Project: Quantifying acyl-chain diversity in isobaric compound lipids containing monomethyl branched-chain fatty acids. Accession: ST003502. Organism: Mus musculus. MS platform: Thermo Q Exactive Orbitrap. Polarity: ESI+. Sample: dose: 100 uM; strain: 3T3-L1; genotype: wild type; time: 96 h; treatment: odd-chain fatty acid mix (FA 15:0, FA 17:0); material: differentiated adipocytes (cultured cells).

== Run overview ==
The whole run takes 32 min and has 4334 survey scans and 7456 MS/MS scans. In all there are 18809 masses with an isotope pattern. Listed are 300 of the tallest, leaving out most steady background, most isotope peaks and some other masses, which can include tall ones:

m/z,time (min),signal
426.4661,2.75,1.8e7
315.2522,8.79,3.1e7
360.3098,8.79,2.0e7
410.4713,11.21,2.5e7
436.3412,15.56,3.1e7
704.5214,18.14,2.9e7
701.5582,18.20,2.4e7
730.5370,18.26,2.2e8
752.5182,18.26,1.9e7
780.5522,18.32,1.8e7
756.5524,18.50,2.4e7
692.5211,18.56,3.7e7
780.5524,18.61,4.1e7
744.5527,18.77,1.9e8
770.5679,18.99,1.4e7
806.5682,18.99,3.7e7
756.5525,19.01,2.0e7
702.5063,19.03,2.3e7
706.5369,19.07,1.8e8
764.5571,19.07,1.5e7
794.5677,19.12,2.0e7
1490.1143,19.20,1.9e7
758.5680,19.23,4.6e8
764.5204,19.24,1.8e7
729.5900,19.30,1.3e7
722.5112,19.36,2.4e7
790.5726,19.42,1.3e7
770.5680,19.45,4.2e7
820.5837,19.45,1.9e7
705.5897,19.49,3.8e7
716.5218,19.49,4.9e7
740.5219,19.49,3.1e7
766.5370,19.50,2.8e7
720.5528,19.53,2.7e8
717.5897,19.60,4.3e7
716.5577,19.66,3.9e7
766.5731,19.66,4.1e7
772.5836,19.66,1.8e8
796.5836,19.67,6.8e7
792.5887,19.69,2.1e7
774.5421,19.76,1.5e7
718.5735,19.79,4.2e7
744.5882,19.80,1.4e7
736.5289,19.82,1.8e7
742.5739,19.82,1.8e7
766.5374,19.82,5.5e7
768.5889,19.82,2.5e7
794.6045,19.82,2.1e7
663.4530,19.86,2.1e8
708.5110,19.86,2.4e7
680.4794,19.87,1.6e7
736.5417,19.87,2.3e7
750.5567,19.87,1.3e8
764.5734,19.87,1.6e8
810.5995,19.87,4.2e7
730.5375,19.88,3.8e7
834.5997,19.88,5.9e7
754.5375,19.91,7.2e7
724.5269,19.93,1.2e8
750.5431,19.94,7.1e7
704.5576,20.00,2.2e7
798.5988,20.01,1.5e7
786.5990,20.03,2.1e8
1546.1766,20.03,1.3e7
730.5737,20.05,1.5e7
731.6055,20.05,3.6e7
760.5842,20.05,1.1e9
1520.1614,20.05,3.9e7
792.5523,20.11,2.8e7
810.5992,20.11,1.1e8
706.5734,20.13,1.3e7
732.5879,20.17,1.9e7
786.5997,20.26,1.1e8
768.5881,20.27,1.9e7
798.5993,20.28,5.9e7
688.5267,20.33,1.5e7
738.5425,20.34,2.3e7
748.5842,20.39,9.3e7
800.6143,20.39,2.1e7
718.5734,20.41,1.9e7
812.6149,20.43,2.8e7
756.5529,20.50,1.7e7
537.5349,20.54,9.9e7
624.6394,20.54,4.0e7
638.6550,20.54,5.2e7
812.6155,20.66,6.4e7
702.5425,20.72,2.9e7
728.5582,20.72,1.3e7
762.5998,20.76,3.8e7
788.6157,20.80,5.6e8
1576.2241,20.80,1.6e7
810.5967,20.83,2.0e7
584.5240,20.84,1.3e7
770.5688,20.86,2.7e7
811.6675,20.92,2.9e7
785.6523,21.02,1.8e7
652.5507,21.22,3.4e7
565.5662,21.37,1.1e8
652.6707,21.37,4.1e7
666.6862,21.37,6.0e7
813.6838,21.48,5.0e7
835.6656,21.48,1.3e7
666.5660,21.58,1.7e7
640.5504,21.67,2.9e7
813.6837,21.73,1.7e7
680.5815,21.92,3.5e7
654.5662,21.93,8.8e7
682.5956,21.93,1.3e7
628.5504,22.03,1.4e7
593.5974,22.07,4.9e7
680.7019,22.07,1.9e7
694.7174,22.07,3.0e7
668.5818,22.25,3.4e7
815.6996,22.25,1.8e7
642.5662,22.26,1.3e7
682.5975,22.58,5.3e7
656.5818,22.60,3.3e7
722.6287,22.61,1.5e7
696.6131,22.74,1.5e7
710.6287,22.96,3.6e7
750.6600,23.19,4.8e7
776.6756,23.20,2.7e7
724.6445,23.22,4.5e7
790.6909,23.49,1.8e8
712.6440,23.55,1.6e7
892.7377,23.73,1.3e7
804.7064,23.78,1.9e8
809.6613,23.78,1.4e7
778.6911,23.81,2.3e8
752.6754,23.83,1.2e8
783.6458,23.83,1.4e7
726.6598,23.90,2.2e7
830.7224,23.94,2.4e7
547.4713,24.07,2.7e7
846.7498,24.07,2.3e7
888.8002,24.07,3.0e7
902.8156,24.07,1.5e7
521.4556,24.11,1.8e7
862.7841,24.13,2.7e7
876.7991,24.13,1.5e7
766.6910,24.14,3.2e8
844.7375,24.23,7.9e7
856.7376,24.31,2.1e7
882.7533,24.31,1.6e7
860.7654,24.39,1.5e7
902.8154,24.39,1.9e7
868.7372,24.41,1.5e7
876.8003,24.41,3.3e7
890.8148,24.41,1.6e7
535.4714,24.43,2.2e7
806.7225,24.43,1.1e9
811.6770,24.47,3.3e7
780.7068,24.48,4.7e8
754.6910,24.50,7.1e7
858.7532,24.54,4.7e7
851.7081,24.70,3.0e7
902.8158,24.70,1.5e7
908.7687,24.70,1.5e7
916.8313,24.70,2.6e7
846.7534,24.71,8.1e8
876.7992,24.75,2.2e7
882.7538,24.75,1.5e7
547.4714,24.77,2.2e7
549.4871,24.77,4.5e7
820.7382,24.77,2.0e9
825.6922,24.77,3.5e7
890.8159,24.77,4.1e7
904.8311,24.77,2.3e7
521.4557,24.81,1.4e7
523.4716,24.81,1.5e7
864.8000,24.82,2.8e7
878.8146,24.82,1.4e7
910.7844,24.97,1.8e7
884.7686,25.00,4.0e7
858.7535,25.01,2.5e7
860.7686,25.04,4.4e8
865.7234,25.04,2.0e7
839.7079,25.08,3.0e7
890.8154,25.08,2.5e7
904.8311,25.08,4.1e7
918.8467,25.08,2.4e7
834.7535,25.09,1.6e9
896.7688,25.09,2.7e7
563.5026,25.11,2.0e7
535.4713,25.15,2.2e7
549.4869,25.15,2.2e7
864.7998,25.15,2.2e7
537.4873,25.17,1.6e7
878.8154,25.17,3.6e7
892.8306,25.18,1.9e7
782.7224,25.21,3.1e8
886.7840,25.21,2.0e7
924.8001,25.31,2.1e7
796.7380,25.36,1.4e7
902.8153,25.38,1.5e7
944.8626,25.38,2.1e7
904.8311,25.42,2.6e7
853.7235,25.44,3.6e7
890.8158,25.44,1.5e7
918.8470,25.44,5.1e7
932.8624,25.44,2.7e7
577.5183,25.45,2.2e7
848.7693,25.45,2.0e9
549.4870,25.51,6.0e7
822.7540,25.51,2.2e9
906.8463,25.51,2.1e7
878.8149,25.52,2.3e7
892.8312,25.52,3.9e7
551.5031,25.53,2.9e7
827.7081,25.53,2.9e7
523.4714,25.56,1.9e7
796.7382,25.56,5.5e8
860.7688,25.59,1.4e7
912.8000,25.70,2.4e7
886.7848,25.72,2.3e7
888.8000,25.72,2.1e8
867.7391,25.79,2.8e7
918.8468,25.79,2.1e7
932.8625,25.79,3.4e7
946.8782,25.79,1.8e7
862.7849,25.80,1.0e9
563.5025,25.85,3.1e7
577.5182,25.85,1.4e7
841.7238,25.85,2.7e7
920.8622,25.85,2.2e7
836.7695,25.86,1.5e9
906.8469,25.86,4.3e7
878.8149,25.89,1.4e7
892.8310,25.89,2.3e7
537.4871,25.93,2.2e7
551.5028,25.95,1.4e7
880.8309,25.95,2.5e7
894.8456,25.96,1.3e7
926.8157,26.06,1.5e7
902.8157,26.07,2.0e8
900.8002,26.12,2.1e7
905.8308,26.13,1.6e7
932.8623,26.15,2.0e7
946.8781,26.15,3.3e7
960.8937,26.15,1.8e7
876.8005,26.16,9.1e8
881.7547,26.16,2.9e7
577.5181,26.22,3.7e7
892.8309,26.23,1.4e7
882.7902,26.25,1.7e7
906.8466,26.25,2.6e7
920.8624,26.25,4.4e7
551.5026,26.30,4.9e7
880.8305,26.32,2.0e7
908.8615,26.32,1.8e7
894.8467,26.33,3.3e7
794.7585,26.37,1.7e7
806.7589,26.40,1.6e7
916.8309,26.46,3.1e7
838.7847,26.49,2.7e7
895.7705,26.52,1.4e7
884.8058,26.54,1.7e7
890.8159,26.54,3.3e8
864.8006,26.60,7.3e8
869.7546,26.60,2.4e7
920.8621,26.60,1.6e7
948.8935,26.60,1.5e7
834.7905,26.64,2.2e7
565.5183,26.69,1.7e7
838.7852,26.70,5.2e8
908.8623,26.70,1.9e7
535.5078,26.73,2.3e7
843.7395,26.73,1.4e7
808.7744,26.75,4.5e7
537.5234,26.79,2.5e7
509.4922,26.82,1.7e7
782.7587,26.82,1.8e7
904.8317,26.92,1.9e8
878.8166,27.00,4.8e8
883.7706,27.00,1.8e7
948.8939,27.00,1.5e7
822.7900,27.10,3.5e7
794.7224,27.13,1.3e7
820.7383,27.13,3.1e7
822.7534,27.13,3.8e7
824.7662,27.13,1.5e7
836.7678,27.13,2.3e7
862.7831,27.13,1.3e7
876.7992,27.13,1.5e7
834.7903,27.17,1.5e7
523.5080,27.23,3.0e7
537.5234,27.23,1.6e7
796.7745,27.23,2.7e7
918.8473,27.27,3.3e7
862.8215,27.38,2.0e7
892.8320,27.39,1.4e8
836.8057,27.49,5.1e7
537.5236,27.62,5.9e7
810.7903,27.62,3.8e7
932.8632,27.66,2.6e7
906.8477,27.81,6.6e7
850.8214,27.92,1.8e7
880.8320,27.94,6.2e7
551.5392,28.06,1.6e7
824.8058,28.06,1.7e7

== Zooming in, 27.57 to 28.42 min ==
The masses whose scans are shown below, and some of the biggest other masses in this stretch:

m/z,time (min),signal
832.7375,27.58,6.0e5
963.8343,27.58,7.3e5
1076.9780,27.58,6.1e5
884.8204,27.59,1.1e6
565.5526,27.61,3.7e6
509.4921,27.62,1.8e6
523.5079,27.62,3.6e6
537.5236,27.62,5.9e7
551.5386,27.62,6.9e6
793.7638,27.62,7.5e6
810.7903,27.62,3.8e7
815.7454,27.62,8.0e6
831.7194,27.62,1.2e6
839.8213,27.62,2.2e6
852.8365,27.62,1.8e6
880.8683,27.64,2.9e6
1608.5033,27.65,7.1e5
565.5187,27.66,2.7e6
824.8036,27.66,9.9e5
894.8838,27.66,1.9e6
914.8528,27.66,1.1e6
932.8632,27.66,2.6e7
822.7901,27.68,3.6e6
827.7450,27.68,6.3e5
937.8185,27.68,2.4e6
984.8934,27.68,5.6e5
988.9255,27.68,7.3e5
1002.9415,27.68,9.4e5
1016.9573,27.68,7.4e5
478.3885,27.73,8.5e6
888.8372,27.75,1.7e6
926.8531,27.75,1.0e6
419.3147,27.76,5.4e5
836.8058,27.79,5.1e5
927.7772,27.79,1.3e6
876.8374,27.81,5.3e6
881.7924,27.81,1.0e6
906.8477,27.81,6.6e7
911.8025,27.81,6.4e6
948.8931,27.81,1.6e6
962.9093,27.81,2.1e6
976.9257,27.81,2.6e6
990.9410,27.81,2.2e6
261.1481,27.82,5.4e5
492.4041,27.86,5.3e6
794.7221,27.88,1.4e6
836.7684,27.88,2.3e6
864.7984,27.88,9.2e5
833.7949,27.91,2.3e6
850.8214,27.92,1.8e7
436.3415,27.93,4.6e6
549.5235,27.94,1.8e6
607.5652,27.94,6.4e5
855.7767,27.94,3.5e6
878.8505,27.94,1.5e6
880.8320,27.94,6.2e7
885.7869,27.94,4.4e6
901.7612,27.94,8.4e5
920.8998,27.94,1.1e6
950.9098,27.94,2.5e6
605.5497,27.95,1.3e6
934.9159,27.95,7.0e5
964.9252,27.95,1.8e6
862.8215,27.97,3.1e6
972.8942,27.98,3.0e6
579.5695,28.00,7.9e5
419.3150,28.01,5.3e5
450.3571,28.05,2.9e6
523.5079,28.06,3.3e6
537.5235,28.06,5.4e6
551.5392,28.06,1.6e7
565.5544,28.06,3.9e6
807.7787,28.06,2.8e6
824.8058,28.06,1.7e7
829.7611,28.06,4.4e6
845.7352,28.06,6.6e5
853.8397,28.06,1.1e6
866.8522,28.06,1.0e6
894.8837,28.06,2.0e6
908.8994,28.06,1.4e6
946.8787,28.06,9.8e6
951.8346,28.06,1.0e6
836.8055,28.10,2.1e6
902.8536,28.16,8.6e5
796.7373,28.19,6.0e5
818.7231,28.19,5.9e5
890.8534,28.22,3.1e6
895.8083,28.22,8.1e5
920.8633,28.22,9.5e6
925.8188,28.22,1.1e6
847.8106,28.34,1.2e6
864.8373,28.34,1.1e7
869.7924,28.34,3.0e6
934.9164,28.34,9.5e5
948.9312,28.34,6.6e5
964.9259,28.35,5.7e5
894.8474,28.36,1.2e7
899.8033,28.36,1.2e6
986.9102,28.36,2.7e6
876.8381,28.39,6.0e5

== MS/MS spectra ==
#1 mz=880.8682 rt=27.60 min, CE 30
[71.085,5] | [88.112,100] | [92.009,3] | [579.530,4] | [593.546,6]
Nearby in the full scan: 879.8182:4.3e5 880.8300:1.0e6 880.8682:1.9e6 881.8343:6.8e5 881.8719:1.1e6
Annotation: Tentative composition C56H114NO5+.
Assigned peaks: 71.085 C5H11+

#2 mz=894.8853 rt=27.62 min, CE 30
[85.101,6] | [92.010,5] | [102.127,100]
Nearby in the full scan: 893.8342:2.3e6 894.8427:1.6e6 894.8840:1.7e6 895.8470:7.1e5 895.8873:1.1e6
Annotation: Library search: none. No confident formula. Fragments with one fitting formula: 102.127 C6H16N+, 85.101 C6H13+.

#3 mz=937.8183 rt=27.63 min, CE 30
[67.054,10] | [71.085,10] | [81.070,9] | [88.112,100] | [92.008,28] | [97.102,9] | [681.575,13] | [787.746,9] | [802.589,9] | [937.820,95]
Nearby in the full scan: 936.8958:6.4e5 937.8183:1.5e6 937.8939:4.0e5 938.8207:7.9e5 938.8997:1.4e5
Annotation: Composition C59H110NaO6+; not identified further. Another ion of the same compound would help confirm this.

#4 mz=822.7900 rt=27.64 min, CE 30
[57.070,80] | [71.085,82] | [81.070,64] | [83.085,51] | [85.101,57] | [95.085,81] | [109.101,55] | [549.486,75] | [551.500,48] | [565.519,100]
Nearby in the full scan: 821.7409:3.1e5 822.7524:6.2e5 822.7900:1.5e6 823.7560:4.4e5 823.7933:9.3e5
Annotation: Tentative composition C52H104NO5+.
Assigned peaks: 565.519 C36H69O4+; 551.500 C35H67O4+; 109.101 C8H13+; 95.085 C7H11+; 85.101 C6H13+; 83.085 C6H11+; 81.070 C6H9+; 71.085 C5H11+; 57.070 C4H9+

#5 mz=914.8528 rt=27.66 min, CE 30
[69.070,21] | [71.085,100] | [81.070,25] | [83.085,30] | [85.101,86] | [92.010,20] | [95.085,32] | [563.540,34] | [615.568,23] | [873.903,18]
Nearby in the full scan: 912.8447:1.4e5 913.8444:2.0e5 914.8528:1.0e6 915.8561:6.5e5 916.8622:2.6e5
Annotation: Tentative composition C59H112NO5+.
Assigned peaks: 615.568 C41H75O3+; 563.540 C37H71O3+; 95.085 C7H11+; 85.101 C6H13+; 83.085 C6H11+; 81.070 C6H9+; 71.085 C5H11+; 69.070 C5H9+

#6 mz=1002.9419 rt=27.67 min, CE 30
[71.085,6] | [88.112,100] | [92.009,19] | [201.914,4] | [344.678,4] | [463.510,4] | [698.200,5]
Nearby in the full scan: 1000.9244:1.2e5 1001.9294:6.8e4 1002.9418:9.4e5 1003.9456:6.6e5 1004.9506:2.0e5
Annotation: Tentative composition C64H124NO6+.
Assigned peaks: 71.085 C5H11+

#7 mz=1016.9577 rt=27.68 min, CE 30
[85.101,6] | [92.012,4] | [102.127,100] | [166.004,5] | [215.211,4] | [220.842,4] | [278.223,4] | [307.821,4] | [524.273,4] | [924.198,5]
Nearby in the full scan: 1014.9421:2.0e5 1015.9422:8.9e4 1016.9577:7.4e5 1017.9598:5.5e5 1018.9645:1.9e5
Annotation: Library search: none. No confident formula. Fragments with one fitting formula: 102.127 C6H16N+, 85.101 C6H13+.

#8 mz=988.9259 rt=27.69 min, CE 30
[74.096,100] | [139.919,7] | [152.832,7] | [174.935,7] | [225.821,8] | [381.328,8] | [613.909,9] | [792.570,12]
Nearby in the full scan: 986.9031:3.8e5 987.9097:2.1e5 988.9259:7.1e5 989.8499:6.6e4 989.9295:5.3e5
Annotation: Tentative composition C63H122NO6+. Likely class: Glycerolipids.

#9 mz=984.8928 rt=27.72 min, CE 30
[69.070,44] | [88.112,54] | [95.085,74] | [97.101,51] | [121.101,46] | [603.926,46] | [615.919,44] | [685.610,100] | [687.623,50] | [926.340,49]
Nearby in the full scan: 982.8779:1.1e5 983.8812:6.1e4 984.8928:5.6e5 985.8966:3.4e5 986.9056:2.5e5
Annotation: Tentative composition C63H118NO6+. Likely class: Glycerolipids.
Assigned peaks: 685.610 C45H81O4+; 121.101 C9H13+; 97.101 C7H13+; 95.085 C7H11+; 69.070 C5H9+

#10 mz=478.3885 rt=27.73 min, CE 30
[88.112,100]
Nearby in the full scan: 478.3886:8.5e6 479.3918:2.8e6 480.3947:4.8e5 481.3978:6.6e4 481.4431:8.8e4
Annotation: Tentative composition C29H52NO4+.
Assigned peaks: 88.112 C5H14N+

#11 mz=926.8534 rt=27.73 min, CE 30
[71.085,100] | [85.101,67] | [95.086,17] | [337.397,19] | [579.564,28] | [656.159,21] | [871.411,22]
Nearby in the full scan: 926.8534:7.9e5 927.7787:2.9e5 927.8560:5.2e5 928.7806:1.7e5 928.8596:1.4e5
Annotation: Tentative composition C60H112NO5+. Another ion of the same compound would help confirm this.
Assigned peaks: 95.086 C7H11+; 85.101 C6H13+; 71.085 C5H11+

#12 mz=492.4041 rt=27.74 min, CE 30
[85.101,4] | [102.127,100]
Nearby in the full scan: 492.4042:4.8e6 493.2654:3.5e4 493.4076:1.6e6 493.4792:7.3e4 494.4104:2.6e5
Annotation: Tentative composition C30H54NO4+.

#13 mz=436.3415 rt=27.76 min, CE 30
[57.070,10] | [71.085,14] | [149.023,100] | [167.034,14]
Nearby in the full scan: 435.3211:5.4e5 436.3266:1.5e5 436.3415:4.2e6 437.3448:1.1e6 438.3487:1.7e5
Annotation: Ion C26H46NO4+, likely [M+NH4]+ of C26H42O4; structure open. Likely class: Benzene and substituted derivatives.
Assigned peaks: 167.034 C8H7O4+; 149.023 C8H5O3+; 71.085 C5H11+; 57.070 C4H9+
Structure candidates for C26H42O4 [M+NH4]+, most likely first: Dinonyl phthalate, CCCCCCCCCOC(=O)c1ccccc1C(=O)OCCCCCCCCC (11%); Octyl decyl phthalate, CCCCCCCCCCOC(=O)c1ccccc1C(=O)OCCCCCCCC (5%); 1-O-heptyl 2-O-undecyl benzene-1,2-dicarboxylate, CCCCCCCCCCCOC(=O)c1ccccc1C(=O)OCCCCCCC (4%); bis(2-ethylheptyl) benzene-1,2-dicarboxylate, CCCCCC(CC)COC(=O)c1ccccc1C(=O)OCC(CC)CCCCC (3%); other (77%)

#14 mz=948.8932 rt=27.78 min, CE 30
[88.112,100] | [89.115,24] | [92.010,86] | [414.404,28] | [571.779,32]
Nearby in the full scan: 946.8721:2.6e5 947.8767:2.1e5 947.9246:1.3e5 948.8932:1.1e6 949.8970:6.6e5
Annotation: Tentative composition C60H118NO6+.

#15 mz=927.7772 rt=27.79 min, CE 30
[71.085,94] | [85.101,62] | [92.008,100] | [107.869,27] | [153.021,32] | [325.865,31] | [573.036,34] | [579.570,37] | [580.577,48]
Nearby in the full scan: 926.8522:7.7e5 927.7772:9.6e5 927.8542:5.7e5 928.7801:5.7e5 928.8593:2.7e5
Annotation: Composition C57H108KO6+; not identified further. Likely class: Glycerolipids. Another ion of the same compound would help confirm this.
Assigned peaks: 579.570 C38H75O3+; 85.101 C6H13+; 71.085 C5H11+

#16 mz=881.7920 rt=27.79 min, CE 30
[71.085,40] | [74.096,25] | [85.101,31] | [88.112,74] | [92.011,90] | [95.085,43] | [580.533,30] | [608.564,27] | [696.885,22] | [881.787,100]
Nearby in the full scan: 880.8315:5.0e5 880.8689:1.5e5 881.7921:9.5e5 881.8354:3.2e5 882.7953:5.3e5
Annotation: Tentative composition C56H106NaO5+. Another ion of the same compound would help confirm this.

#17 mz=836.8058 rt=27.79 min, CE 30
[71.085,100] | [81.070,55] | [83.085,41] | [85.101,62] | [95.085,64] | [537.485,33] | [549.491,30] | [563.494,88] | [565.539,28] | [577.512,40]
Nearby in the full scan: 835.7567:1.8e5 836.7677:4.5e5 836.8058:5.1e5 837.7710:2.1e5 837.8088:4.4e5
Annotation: Ion C53H106NO5+, likely [M+NH4]+ of C53H102O5; structure open. Likely class: Glycerolipids.
Assigned peaks: 537.485 C34H65O4+; 95.085 C7H11+; 85.101 C6H13+; 83.085 C6H11+; 81.070 C6H9+; 71.085 C5H11+

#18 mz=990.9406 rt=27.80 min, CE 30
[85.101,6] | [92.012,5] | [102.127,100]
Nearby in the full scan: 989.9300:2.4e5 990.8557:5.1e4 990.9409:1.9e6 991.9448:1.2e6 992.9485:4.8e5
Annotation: Tentative composition C63H124NO6+.
Assigned peaks: 85.101 C6H13+

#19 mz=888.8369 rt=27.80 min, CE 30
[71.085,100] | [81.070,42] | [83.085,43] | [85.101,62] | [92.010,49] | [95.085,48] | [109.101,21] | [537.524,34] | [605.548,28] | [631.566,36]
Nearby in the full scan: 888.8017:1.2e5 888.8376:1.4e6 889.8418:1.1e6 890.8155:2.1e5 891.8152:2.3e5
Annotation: Tentative composition C57H110NO5+.
Assigned peaks: 631.566 C41H75O4+; 605.548 C39H73O4+; 537.524 C35H69O3+; 109.101 C8H13+; 95.085 C7H11+; 85.101 C6H13+; 83.085 C6H11+; 81.070 C6H9+; 71.085 C5H11+

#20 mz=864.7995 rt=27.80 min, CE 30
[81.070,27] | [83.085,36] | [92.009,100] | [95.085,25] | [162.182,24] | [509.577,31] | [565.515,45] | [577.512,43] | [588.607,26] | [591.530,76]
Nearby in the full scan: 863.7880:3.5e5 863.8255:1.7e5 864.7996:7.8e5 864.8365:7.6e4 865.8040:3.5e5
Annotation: Composition C54H106NO6+; not identified further.

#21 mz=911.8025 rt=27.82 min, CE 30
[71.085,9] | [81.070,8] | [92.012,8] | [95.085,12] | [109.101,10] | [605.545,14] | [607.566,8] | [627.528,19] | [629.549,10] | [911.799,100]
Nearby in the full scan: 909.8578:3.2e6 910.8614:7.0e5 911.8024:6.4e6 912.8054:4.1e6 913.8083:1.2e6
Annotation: Elutes with scan 15, and together they fit one molecule, C57H108O6, as [M+K]+ there and [M+Na]+ here. So this ion is probably C57H108NaO6+.
Assigned peaks: 911.799 C57H108NaO6+ precursor; 629.549 C41H73O4+; 607.566 C39H75O4+; 605.545 C37H74NaO4+; 109.101 C8H13+; 95.085 C7H11+; 81.070 C6H9+; 71.085 C5H11+

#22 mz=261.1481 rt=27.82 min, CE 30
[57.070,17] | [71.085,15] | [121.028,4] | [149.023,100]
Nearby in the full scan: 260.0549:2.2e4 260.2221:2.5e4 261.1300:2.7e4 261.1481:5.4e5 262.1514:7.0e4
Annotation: Composition C16H21O3+; not identified further. Likely class: Benzene and substituted derivatives.
Assigned peaks: 149.023 C8H5O3+ loss of C8H16; 71.085 C5H11+ loss of C11H10O3; 57.070 C4H9+

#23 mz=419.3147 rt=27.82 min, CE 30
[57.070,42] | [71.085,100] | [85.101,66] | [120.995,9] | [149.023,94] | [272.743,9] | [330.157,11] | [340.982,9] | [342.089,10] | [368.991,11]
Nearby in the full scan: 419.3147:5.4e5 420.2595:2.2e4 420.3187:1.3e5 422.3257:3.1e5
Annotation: Ion C26H43O4+, likely [M+H]+ of C26H42O4; structure open. Likely class: Benzene and substituted derivatives.
Assigned peaks: 149.023 C8H5O3+; 85.101 C6H13+; 71.085 C5H11+; 57.070 C4H9+

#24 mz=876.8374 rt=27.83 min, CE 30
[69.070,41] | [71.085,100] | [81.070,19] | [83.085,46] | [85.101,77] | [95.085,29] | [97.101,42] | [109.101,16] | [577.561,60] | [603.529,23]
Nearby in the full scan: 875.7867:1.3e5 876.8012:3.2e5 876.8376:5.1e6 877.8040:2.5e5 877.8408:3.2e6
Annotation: Tentative composition C56H110NO5+.
Assigned peaks: 109.101 C8H13+; 97.101 C7H13+; 95.085 C7H11+; 85.101 C6H13+; 83.085 C6H11+; 81.070 C6H9+; 71.085 C5H11+; 69.070 C5H9+

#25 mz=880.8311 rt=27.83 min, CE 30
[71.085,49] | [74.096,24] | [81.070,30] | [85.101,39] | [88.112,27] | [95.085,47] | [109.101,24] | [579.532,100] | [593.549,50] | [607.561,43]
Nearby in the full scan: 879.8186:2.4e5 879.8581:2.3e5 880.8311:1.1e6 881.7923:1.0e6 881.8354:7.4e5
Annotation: Composition C55H110NO6+; not identified further. Likely class: Glycerolipids.
Assigned peaks: 593.549 C38H73O4+; 579.532 C37H71O4+; 109.101 C8H13+; 95.085 C7H11+; 85.101 C6H13+; 81.070 C6H9+; 71.085 C5H11+

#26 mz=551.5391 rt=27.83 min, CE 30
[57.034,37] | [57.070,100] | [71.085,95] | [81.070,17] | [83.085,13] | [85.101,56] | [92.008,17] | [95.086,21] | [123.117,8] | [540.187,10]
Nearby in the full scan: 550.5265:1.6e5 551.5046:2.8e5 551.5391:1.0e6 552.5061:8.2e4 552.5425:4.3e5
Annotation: Formula only (level 4): C36H70O3, [M+H]+.
Assigned peaks: 123.117 C9H15+; 95.086 C7H11+; 85.101 C6H13+; 83.085 C6H11+; 81.070 C6H9+; 71.085 C5H11+; 57.070 C4H9+; 57.034 C3H5O+

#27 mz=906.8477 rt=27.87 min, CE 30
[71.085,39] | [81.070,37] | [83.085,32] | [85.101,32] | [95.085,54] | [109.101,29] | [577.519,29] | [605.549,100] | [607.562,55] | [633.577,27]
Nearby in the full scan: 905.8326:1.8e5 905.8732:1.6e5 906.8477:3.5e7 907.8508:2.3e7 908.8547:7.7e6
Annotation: Comes out with scan 15, and the two masses fit one molecule, C57H108O6, as [M+K]+ there and [M+NH4]+ here. Lipid: TG 54:1 (C57H108O6, [M+NH4]+). Sum composition; the individual chains are not resolved.
Assigned peaks: 607.562 C39H75O4+; 605.549 C39H73O4+; 577.519 C37H69O4+; 109.101 C8H13+; 95.085 C7H11+; 85.101 C6H13+; 83.085 C6H11+; 81.070 C6H9+; 71.085 C5H11+

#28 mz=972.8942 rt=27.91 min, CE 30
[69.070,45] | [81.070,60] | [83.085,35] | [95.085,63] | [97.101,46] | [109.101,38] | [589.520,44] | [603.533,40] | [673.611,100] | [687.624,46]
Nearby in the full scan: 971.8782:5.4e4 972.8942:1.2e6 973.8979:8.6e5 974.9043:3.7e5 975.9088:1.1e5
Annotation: Tentative composition C62H118NO6+.
Assigned peaks: 673.611 C44H81O4+; 603.533 C39H71O4+; 109.101 C8H13+; 97.101 C7H13+; 95.085 C7H11+; 83.085 C6H11+; 81.070 C6H9+; 69.070 C5H9+

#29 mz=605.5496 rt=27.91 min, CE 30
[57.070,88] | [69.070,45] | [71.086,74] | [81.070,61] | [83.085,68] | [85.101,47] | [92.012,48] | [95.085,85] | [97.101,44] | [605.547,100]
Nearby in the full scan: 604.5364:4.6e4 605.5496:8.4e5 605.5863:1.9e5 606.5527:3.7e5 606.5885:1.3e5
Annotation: Composition C39H73O4+; not identified further. Likely class: Glycerolipids.
Assigned peaks: 605.547 C39H73O4+ precursor; 97.101 C7H13+; 95.085 C7H11+; 85.101 C6H13+; 83.085 C6H11+; 81.070 C6H9+; 71.086 C5H11+; 69.070 C5H9+; 57.070 C4H9+

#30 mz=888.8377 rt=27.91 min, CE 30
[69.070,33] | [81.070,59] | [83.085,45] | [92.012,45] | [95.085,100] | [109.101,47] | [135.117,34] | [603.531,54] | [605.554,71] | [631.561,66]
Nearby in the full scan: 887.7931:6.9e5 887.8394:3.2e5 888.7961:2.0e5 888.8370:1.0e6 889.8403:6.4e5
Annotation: Composition C57H110NO5+; not identified further. Likely class: Glycerolipids.
Assigned peaks: 135.117 C10H15+; 109.101 C8H13+; 95.085 C7H11+; 83.085 C6H11+; 81.070 C6H9+; 69.070 C5H9+

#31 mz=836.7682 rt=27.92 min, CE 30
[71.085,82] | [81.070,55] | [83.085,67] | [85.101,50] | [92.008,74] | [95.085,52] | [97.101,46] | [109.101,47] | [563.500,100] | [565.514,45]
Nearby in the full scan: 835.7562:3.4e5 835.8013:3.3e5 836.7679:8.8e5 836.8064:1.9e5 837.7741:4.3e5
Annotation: Composition C52H102NO6+; not identified further. Likely class: Glycerolipids.
Assigned peaks: 563.500 C36H67O4+; 109.101 C8H13+; 97.101 C7H13+; 95.085 C7H11+; 85.101 C6H13+; 83.085 C6H11+; 81.070 C6H9+; 71.085 C5H11+

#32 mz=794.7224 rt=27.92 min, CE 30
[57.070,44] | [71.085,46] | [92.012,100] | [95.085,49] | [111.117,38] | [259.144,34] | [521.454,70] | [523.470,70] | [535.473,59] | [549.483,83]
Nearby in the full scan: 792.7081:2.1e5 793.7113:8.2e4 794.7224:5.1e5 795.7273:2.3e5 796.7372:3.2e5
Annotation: Lipid: TG 46:1 (C49H92O6, [M+NH4]+).
Assigned peaks: 523.470 C33H63O4+; 521.454 C33H61O4+; 111.117 C8H15+; 95.085 C7H11+; 71.085 C5H11+; 57.070 C4H9+

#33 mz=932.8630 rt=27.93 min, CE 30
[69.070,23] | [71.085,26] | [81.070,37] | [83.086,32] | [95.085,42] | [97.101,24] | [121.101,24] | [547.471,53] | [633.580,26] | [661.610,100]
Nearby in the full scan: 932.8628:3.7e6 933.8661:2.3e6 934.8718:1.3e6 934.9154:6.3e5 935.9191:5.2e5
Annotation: [M+NH4]+ of TG 56:2, C59H110O6 (rule-based lipid annotation).
Assigned peaks: 661.610 C43H81O4+; 633.580 C41H77O4+; 547.471 C35H63O4+; 121.101 C9H13+; 97.101 C7H13+; 95.085 C7H11+; 83.086 C6H11+; 81.070 C6H9+; 71.085 C5H11+; 69.070 C5H9+

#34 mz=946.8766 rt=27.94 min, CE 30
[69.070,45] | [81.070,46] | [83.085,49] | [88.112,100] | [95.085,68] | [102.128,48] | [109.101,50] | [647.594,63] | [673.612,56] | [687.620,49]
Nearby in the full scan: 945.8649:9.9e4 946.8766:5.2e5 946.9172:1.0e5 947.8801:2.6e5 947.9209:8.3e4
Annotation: Composition C60H116NO6+; not identified further. Likely class: Glycerolipids.
Assigned peaks: 673.612 C44H81O4+; 647.594 C42H79O4+; 109.101 C8H13+; 95.085 C7H11+; 83.085 C6H11+; 81.070 C6H9+; 69.070 C5H9+

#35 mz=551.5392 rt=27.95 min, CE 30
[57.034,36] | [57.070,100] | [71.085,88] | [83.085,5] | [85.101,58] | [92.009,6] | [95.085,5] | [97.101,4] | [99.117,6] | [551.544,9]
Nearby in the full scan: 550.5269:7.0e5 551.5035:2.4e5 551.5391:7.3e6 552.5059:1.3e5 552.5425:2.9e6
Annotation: Formula only (level 4): ion C36H71O3+; adduct uncertain.
Assigned peaks: 551.544 C36H71O3+ precursor; 99.117 C7H15+; 95.085 C7H11+; 85.101 C6H13+; 83.085 C6H11+; 71.085 C5H11+; 57.070 C4H9+; 57.034 C3H5O+

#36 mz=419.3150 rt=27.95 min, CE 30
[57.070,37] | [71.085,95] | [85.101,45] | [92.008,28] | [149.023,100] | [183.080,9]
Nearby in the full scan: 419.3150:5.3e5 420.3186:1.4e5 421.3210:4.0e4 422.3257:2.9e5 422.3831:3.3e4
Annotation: Composition C26H43O4+; not identified further. Likely class: Benzene and substituted derivatives.
Assigned peaks: 183.080 C13H11O+; 149.023 C8H5O3+; 85.101 C6H13+; 71.085 C5H11+; 57.070 C4H9+

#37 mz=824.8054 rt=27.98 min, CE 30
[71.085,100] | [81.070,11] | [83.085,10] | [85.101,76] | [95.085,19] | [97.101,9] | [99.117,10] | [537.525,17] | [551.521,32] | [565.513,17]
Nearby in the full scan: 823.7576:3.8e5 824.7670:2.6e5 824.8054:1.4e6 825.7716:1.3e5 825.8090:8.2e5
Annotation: Ion C52H106NO5+, likely [M+NH4]+ of C52H102O5; structure open. Likely class: Glycerolipids.
Assigned peaks: 537.525 C35H69O3+; 99.117 C7H15+; 97.101 C7H13+; 95.085 C7H11+; 85.101 C6H13+; 83.085 C6H11+; 81.070 C6H9+; 71.085 C5H11+

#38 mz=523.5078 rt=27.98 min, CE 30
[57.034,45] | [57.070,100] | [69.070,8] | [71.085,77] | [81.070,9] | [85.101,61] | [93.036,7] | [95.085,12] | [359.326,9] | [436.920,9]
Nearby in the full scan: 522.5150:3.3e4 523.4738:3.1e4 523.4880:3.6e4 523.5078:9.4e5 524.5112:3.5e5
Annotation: Tentative composition C34H67O3+.
Assigned peaks: 95.085 C7H11+; 85.101 C6H13+; 81.070 C6H9+; 71.085 C5H11+; 69.070 C5H9+; 57.070 C4H9+; 57.034 C3H5O+

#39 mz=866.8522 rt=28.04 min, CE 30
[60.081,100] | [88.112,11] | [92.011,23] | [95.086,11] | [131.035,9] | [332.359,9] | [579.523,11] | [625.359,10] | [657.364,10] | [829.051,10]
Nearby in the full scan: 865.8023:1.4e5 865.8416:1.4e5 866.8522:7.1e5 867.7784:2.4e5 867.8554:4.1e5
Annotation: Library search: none. No confident formula. Fragments with one fitting formula: 95.086 C7H11+, 88.112 C5H14N+, 60.081 C3H10N+.

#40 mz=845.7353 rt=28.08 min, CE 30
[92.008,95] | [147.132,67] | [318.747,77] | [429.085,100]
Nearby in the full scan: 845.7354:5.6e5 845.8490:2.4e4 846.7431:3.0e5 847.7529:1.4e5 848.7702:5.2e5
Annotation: Comes out with scan 37, and the two masses fit one molecule, C52H102O5, as [M+NH4]+ there and [M+K]+ here. That would make the ion C52H102KO5+.

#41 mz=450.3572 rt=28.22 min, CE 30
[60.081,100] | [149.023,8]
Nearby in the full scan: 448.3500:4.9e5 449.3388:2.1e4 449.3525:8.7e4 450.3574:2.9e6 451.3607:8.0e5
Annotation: Composition C27H48NO4+; not identified further.
Assigned peaks: 149.023 C8H5O3+; 60.081 C3H10N+

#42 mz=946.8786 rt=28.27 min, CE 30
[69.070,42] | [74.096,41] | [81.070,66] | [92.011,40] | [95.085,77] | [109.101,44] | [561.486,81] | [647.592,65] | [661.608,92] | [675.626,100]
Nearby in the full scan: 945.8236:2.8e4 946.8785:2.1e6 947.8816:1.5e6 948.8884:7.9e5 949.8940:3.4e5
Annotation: Composition C60H116NO6+; not identified further. Likely class: Glycerolipids.
Assigned peaks: 675.626 C44H83O4+; 561.486 C36H65O4+; 109.101 C8H13+; 95.085 C7H11+; 81.070 C6H9+; 69.070 C5H9+

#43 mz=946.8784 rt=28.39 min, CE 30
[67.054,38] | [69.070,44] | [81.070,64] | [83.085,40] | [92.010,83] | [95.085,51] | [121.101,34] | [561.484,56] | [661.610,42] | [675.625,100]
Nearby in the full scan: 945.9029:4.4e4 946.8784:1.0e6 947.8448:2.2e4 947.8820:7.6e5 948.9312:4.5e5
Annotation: Composition C60H116NO6+; not identified further. Likely class: Glycerolipids.
Assigned peaks: 675.625 C44H83O4+; 661.610 C43H81O4+; 121.101 C9H13+; 95.085 C7H11+; 83.085 C6H11+; 81.070 C6H9+; 69.070 C5H9+; 67.054 C5H7+

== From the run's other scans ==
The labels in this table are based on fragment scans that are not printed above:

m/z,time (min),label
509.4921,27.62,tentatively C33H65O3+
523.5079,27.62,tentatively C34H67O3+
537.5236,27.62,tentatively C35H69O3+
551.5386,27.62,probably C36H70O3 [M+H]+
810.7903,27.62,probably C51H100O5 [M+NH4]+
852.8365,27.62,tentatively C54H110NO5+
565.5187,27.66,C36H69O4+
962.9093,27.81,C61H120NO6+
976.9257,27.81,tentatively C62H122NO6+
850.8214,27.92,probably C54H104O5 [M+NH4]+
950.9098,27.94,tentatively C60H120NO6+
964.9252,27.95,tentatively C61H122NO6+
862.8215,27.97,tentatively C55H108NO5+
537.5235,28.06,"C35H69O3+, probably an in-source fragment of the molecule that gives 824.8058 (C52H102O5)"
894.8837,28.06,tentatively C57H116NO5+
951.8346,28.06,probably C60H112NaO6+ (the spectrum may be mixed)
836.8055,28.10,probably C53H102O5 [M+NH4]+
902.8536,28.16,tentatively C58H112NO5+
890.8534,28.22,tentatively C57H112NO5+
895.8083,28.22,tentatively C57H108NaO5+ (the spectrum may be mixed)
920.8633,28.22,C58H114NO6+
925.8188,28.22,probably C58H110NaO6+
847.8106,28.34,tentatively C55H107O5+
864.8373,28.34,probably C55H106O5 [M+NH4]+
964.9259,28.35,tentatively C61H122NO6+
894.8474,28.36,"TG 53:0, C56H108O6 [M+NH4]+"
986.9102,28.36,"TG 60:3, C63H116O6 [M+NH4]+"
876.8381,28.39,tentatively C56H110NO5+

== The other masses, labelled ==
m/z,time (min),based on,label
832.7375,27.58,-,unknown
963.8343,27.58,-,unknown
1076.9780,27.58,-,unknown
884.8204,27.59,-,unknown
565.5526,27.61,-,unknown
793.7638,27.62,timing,probably [M+H]+ of the molecule that gives 810.7903 (C51H100O5)
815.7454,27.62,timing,probably [M+Na]+ of the molecule that gives 810.7903 (C51H100O5)
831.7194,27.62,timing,probably [M+K]+ of the molecule that gives 810.7903 (C51H100O5)
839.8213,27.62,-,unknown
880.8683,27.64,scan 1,tentatively C56H114NO5+
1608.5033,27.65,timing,probably [2M+Na]+ of the molecule that gives 810.7903 (C51H100O5)
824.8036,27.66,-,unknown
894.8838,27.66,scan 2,unknown
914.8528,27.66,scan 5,tentatively C59H112NO5+
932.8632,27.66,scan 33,"TG 56:2, C59H110O6 [M+NH4]+"
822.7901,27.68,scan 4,tentatively C52H104NO5+
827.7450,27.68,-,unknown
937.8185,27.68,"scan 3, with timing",probably [M+Na]+ of the molecule that gives 932.8632 (TG 56:2)
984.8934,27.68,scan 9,tentatively C63H118NO6+
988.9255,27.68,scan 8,tentatively C63H122NO6+
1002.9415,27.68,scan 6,tentatively C64H124NO6+
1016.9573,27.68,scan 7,unknown
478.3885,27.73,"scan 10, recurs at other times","tentatively C29H52NO4+ (perhaps background, or a peak's tail)"
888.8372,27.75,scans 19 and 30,tentatively C57H110NO5+
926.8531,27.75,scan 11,tentatively C60H112NO5+
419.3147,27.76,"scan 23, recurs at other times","probably C26H42O4 [M+H]+ (perhaps background, or a peak's tail)"
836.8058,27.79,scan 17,probably C53H102O5 [M+NH4]+
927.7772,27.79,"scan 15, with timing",probably [M+K]+ of the molecule that gives 906.8477 (TG 54:1)
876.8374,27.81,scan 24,tentatively C56H110NO5+
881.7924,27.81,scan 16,tentatively C56H106NaO5+
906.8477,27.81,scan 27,"TG 54:1, C57H108O6 [M+NH4]+"
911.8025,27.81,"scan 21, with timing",probably [M+Na]+ of the molecule that gives 906.8477 (TG 54:1)
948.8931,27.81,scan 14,tentatively C60H118NO6+
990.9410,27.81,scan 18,tentatively C63H124NO6+
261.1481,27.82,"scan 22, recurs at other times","C16H21O3+ (perhaps background, or a peak's tail)"
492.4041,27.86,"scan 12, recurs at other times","tentatively C30H54NO4+ (perhaps background, or a peak's tail)"
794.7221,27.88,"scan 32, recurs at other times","TG 46:1, C49H92O6 [M+NH4]+ (perhaps background, or a peak's tail)"
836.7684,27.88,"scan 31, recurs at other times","C52H102NO6+ (perhaps background, or a peak's tail)"
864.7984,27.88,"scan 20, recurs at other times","probably C54H106NO6+ (perhaps background, or a peak's tail)"
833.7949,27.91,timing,probably [M+H]+ of the molecule that gives 850.8214 (C54H104O5)
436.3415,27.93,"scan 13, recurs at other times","probably C26H42O4 [M+NH4]+ (perhaps background, or a peak's tail)"
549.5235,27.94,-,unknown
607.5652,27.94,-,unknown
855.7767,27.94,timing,probably [M+Na]+ of the molecule that gives 850.8214 (C54H104O5)
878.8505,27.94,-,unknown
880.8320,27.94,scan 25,"C55H110NO6+, which with 885.7869 and 901.7612 fits [M+NH4]+ of C55H106O6"
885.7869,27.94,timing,probably [M+Na]+ of the molecule that gives 880.8320 (C55H106O6)
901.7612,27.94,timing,probably [M+K]+ of the molecule that gives 880.8320 (C55H106O6)
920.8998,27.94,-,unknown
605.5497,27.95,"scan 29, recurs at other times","C39H73O4+ (perhaps background, or a peak's tail)"
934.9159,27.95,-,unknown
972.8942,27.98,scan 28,tentatively C62H118NO6+
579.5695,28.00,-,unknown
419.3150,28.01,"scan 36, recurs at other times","C26H43O4+ (perhaps background, or a peak's tail)"
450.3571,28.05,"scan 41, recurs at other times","C27H48NO4+ (perhaps background, or a peak's tail)"
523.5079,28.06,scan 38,tentatively C34H67O3+
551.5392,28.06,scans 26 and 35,probably C36H70O3 [M+H]+
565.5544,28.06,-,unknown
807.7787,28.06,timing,probably [M+H]+ of the molecule that gives 824.8058 (C52H102O5)
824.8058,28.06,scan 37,probably C52H102O5 [M+NH4]+
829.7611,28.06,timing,probably [M+Na]+ of the molecule that gives 824.8058 (C52H102O5)
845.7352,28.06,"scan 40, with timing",probably [M+K]+ of the molecule that gives 824.8058 (C52H102O5)
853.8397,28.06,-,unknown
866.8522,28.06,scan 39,unknown
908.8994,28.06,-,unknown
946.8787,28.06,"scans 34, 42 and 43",C60H116NO6+
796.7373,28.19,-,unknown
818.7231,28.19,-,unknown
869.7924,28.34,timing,probably [M+Na]+ of the molecule that gives 864.8373 (C55H106O5)
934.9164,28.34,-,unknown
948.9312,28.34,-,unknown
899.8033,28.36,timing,probably [M+Na]+ of the molecule that gives 894.8474 (TG 53:0)

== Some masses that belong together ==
- At 27.62 min, 5 masses probably come from one molecule, C51H100O5: 810.7903 [M+NH4]+, 793.7638 [M+H]+, 815.7454 [M+Na]+, 831.7194 [M+K]+ and 1608.5033 [2M+Na]+.
- At 27.66 min, 2 masses probably come from one molecule, TG 56:2 (C59H110O6): 932.8632 [M+NH4]+ and 937.8185 [M+Na]+.
- At 27.81 min, 3 masses probably come from one molecule, TG 54:1 (C57H108O6): 906.8477 [M+NH4]+, 911.8025 [M+Na]+ and 927.7772 [M+K]+.
- At 27.92 min, 3 masses probably come from one molecule, C54H104O5: 850.8214 [M+NH4]+, 833.7949 [M+H]+ and 855.7767 [M+Na]+.
- At 27.94 min, 3 masses probably come from one molecule, C55H106O6: 880.8320 [M+NH4]+, 885.7869 [M+Na]+ and 901.7612 [M+K]+.
- At 28.06 min, 5 masses probably come from one molecule, C52H102O5: 824.8058 [M+NH4]+, 807.7787 [M+H]+, 829.7611 [M+Na]+, 845.7352 [M+K]+ and 537.5235 fragment.
- At 28.34 min, 2 masses probably come from one molecule, C55H106O5: 864.8373 [M+NH4]+ and 869.7924 [M+Na]+.
- At 28.36 min, 2 masses probably come from one molecule, TG 53:0 (C56H108O6): 894.8474 [M+NH4]+ and 899.8033 [M+Na]+.